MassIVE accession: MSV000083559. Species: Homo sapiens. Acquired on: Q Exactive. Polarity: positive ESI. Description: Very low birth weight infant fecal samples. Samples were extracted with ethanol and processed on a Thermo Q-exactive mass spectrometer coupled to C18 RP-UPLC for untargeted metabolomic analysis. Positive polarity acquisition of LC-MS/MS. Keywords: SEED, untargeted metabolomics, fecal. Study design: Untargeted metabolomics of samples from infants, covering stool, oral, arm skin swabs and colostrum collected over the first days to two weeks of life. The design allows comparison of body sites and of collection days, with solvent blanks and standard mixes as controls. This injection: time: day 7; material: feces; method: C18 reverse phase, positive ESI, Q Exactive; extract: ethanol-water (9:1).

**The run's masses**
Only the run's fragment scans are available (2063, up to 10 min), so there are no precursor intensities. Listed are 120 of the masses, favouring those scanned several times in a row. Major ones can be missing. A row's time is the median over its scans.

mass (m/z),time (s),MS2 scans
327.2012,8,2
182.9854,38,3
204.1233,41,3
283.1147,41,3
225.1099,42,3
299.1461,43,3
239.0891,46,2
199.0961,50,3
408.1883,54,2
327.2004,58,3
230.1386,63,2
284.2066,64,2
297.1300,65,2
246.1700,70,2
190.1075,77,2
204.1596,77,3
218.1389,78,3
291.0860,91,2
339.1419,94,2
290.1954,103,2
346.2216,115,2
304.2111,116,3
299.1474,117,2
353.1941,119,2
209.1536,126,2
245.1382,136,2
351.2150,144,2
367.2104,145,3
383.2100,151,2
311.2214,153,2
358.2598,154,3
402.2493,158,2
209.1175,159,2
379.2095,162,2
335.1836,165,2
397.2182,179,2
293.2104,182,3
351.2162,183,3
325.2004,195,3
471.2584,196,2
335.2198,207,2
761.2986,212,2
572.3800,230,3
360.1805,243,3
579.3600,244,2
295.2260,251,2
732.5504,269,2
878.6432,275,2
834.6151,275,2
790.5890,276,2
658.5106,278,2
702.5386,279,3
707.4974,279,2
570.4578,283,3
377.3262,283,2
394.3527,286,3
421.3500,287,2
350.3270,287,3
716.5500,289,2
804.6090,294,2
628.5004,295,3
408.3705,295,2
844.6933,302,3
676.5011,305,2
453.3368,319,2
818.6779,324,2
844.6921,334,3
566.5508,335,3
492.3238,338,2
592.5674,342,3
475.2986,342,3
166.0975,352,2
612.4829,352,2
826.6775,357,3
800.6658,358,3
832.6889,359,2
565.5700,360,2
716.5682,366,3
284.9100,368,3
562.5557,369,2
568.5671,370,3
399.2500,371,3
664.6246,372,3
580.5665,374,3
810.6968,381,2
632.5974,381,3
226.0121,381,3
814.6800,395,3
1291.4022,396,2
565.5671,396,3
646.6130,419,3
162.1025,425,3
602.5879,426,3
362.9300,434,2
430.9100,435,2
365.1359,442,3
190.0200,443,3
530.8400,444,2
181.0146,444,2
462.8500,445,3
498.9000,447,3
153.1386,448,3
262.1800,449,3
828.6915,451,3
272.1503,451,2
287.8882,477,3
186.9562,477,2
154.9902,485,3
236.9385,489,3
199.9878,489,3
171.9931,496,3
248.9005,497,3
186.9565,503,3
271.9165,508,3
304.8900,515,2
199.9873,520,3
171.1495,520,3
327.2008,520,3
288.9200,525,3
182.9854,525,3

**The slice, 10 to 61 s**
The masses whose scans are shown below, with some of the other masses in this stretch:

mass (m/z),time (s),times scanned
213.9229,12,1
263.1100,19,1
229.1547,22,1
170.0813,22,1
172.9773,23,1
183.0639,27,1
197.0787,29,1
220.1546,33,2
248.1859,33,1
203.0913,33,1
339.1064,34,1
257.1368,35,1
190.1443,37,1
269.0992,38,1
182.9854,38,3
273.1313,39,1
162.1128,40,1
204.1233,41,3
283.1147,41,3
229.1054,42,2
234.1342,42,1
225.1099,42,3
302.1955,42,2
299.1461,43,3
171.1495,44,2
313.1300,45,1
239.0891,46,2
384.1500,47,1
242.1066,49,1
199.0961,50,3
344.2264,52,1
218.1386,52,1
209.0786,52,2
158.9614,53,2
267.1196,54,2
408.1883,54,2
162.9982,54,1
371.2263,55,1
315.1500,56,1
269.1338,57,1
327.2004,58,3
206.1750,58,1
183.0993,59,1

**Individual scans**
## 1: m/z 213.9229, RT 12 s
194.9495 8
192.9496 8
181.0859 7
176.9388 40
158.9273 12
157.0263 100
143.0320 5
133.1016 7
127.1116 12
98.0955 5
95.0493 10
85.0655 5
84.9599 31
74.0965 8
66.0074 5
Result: Likely inorganic or metal-containing ion.

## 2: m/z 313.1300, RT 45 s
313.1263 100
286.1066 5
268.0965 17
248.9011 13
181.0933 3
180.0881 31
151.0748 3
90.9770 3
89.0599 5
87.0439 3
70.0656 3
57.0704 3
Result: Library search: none. No formula scored well. Small ions: 89.0599 C4H9O2+, 87.0439 C4H7O2+, 70.0656 C4H8N+, 57.0704 C4H9+. Often a marker: 89.0599 (polyethylene glycol unit); isomers are possible.

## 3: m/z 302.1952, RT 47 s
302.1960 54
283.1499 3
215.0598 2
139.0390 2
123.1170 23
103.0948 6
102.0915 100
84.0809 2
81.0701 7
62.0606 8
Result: [M+H]+ of C15H27NO5; best candidate, uncertain: CC1(C)CC(OC(=O)CCC(=O)O)CC(C)(C)N1CCO.
Structure candidates for C15H27NO5 [M+H]+, most likely first:
  0.64 CC1(C)CC(OC(=O)CCC(=O)O)CC(C)(C)N1CCO
  0.05 CC1(C)CC(O)CC(C)(C)N1CCOC(=O)CCC(=O)O
  0.04 CCON1C(C)(C)CC(OC(=O)CCC(=O)O)CC1(C)C
  0.03 CC(O)N1C(C)(C)CC(OC(=O)CCC(=O)O)CC1(C)C
  0.24 something else
Peak assignments:
  m/z 62.0606 C2H8NO+
  m/z 81.0701 C6H9+
  m/z 102.0915 C5H12NO+
  m/z 123.1170 C9H15+ loss of C6H13NO5
  m/z 302.1960 C15H28NO5+ precursor

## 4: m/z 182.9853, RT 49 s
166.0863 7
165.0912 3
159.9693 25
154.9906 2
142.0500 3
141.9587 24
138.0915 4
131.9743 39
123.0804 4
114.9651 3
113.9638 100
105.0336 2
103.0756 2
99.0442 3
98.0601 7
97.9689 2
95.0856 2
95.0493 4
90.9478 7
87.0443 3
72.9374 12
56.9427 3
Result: Likely inorganic or metal-containing ion.

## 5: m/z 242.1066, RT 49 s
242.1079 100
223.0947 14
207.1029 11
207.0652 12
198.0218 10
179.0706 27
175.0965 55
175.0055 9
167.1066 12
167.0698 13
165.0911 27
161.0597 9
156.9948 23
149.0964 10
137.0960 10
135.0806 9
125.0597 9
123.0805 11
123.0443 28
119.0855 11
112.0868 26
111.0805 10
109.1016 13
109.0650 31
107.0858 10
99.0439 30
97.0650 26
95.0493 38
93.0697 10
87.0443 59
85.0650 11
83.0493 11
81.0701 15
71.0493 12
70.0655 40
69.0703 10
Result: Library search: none. No formula scored well. Small ions: 149.0964 C10H13O+, 119.0855 C9H11+, 112.0868 C5H10N3+, 109.1016 C8H13+, 107.0858 C8H11+, 93.0697 C7H9+, 81.0701 C6H9+, 70.0655 C4H8N+, 69.0703 C5H9+. Often a marker: 70.0655 (proline immonium); isomers are possible.

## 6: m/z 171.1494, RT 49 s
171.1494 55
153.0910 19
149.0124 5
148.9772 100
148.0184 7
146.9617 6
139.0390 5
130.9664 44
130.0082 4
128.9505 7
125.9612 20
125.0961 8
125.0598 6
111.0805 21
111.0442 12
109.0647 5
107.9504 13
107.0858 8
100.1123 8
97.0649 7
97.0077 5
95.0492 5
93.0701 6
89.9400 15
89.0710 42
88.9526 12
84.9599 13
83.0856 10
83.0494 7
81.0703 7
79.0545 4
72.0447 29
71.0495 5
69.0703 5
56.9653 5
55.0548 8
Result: Ion formula probably C9H19N2O+. Some main peaks are unassigned, so the spectrum may be mixed.

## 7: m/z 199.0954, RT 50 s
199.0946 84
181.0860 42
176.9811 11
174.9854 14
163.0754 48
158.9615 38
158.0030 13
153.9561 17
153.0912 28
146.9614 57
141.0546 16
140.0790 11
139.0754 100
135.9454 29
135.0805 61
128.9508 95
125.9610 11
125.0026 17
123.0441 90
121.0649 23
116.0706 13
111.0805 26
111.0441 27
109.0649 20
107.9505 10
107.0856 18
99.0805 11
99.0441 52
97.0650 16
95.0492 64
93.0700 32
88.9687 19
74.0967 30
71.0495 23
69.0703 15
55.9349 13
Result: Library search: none. No formula scored well. Precursor loses H2O to 181.0860, 2 H2O to 163.0754, C2H4O2 to 139.0754, CH2O2 + H2O to 135.0805. Small ions: 107.0856 C8H11+, 93.0700 C7H9+, 71.0495 C4H7O+, 69.0703 C5H9+.

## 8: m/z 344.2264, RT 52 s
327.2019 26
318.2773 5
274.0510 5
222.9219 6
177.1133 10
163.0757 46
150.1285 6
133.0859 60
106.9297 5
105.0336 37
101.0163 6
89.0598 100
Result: Likely heptaethylene glycol, OCCOCCOCCOCCOCCOCCOCCO (C14H30O8, [M+NH4]+).
Structure candidates for C14H30O8 [M+NH4]+, most likely first:
  0.87 heptaethylene glycol, OCCOCCOCCOCCOCCOCCOCCO
  0.13 something else
Peak assignments:
  m/z 89.0598 C4H9O2+ (piece *CCOCCO)
  m/z 105.0336 C7H5O+
  m/z 133.0859 C6H13O3+ (piece *CCOCCOCCO)
  m/z 150.1285 C10H16N+
  m/z 163.0757 C10H11O2+
  m/z 177.1133 C8H17O4+ (piece *CCOCCOCCOCCO)
  m/z 327.2019 C14H31O8+ loss of NH3

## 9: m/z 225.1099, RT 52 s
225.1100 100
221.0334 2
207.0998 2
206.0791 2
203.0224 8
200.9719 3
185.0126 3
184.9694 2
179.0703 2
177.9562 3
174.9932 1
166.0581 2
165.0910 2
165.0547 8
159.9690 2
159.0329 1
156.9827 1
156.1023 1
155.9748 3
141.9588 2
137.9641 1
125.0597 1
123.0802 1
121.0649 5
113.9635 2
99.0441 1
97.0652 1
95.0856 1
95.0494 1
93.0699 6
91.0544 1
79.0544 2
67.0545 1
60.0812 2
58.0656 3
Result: Likely formula C10H18O4 ([M+Na]+, ion C10H18NaO4+).

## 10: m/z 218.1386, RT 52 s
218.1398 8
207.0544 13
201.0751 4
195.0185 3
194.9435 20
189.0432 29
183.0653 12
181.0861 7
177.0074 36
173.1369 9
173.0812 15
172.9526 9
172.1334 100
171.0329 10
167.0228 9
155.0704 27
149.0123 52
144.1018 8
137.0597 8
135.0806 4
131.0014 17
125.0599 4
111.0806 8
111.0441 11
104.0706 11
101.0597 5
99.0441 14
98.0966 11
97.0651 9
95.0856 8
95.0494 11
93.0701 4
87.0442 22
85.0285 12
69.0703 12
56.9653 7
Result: Composition C10H20NO4+; not identified further. Class: Carboxylic acids and derivatives.
Peak assignments:
  m/z 69.0703 C5H9+ loss of C5H11NO4
  m/z 85.0285 C4H5O2+ loss of C6H15NO2
  m/z 87.0442 C4H7O2+ loss of C6H13NO2
  m/z 95.0494 C6H7O+
  m/z 95.0856 C7H11+ loss of C3H9NO4
  m/z 97.0651 C6H9O+ loss of C4H11NO3
  m/z 98.0966 C6H12N+ loss of C4H8O4
  m/z 99.0441 C5H7O2+ loss of C5H13NO2
  m/z 101.0597 C5H9O2+ loss of C5H11NO2
  m/z 104.0706 C4H10NO2+ loss of C6H10O2
  m/z 111.0441 C6H7O2+
  m/z 111.0806 C7H11O+ loss of C3H9NO3
  m/z 125.0599 C7H9O2+
  m/z 135.0806 C9H11O+
  m/z 137.0597 C8H9O2+
  m/z 144.1018 C7H14NO2+ loss of C3H6O2
  m/z 155.0704 C8H11O3+
  m/z 172.1334 C9H18NO2+ loss of CH2O2
  m/z 173.0812 C8H13O4+ loss of C2H7N
  m/z 218.1398 C10H20NO4+ precursor

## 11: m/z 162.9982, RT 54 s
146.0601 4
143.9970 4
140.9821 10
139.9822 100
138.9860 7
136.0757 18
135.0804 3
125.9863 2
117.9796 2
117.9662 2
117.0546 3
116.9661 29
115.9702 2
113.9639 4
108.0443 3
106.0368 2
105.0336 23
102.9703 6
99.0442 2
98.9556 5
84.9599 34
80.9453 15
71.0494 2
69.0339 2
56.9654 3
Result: Likely inorganic or metal-containing ion. This scan alone may not settle the call.

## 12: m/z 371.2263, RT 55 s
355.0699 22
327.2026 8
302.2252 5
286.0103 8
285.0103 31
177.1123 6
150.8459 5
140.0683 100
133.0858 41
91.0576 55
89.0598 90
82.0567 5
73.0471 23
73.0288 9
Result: Composition C16H35O9+; not identified further. This scan alone may not settle the call. Some main peaks are unassigned, so the spectrum may be mixed.

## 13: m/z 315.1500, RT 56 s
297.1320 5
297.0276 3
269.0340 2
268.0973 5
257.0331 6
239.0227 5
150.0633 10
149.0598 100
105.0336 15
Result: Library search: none. Formula candidates: C19H24O2P+ 0.17.

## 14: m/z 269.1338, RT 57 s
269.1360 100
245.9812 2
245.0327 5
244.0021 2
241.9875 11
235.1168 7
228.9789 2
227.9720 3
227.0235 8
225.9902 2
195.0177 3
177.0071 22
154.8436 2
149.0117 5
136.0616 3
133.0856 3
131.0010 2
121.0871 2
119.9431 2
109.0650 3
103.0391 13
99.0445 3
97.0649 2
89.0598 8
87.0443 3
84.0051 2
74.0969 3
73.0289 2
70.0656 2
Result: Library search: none. No formula scored well. Small ions: 103.0391 C4H7O3+, 99.0445 C5H7O2+, 89.0598 C4H9O2+, 87.0443 C4H7O2+, 74.0969 C4H12N+, 73.0289 C3H5O2+, 70.0656 C4H8N+. Often a marker: 89.0598 (polyethylene glycol unit); isomers are possible.

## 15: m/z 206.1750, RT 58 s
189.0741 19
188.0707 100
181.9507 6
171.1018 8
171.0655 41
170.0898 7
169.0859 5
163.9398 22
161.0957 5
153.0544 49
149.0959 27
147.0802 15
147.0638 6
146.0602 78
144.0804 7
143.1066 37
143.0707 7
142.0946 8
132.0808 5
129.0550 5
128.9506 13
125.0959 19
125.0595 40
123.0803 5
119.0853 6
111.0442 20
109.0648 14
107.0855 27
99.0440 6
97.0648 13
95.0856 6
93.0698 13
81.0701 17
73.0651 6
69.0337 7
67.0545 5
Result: Composition C10H24NO3+; not identified further. This scan alone may not settle the call. Some main peaks are unassigned, so the spectrum may be mixed.

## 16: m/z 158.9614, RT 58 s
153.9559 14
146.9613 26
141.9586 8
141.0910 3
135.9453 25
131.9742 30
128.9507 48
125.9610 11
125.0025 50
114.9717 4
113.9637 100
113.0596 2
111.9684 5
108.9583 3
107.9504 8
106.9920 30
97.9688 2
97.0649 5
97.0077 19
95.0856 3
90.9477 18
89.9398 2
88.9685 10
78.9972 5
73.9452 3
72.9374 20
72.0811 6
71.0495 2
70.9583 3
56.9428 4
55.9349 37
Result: Likely salt cluster ion.

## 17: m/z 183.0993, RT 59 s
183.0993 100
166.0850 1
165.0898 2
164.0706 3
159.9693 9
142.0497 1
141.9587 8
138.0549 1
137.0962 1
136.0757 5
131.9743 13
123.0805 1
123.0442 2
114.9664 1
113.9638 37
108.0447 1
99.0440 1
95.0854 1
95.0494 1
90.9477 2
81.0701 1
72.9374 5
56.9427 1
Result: Composition C6H11N6O+; not identified further. This scan alone may not settle the call.

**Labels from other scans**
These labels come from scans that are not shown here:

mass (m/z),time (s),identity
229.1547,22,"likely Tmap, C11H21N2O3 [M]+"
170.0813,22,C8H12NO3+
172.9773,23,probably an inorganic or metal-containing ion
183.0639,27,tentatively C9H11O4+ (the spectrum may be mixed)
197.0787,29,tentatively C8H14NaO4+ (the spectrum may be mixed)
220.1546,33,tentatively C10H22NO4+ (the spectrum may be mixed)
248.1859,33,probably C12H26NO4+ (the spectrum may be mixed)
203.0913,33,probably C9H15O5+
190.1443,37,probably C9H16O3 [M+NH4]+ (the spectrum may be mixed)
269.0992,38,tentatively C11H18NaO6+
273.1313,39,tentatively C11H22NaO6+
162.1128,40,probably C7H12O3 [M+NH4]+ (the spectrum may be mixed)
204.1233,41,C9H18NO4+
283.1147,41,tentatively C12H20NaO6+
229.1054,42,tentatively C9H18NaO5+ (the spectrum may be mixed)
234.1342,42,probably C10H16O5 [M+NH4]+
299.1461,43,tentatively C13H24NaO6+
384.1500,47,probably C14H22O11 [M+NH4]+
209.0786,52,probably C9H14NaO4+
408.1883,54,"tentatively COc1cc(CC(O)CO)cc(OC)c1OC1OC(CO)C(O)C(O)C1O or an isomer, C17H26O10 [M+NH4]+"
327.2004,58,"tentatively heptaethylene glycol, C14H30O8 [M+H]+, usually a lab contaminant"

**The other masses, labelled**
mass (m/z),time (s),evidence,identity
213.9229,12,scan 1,probably an inorganic or metal-containing ion
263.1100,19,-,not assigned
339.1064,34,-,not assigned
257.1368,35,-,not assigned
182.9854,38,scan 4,probably an inorganic or metal-containing ion
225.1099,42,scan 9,probably C10H18O4 [M+Na]+
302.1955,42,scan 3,"tentatively CC1(C)CC(OC(=O)CCC(=O)O)CC(C)(C)N1CCO, C15H27NO5 [M+H]+, usually a lab contaminant"
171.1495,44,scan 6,tentatively C9H19N2O+ (the spectrum may be mixed)
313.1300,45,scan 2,not assigned
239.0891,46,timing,probably [M+Na]+ of the molecule that gives 234.1342 (C10H16O5)
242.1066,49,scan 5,not assigned
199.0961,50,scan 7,not assigned
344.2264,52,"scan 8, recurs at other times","likely heptaethylene glycol, C14H30O8 [M+NH4]+, usually a lab contaminant (perhaps background, or a peak's tail)"
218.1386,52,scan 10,C10H20NO4+
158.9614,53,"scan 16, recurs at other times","probably a salt cluster ion (perhaps background, or a peak's tail)"
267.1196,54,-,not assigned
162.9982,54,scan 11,probably an inorganic or metal-containing ion
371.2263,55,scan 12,probably C16H35O9+ (the spectrum may be mixed)
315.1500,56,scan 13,not assigned
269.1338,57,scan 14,not assigned
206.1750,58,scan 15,probably C10H24NO3+ (the spectrum may be mixed)
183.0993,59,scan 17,probably C6H11N6O+

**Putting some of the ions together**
- At 42 s, 2 masses probably come from one molecule, C10H16O5: 234.1342 [M+NH4]+ and 239.0891 [M+Na]+.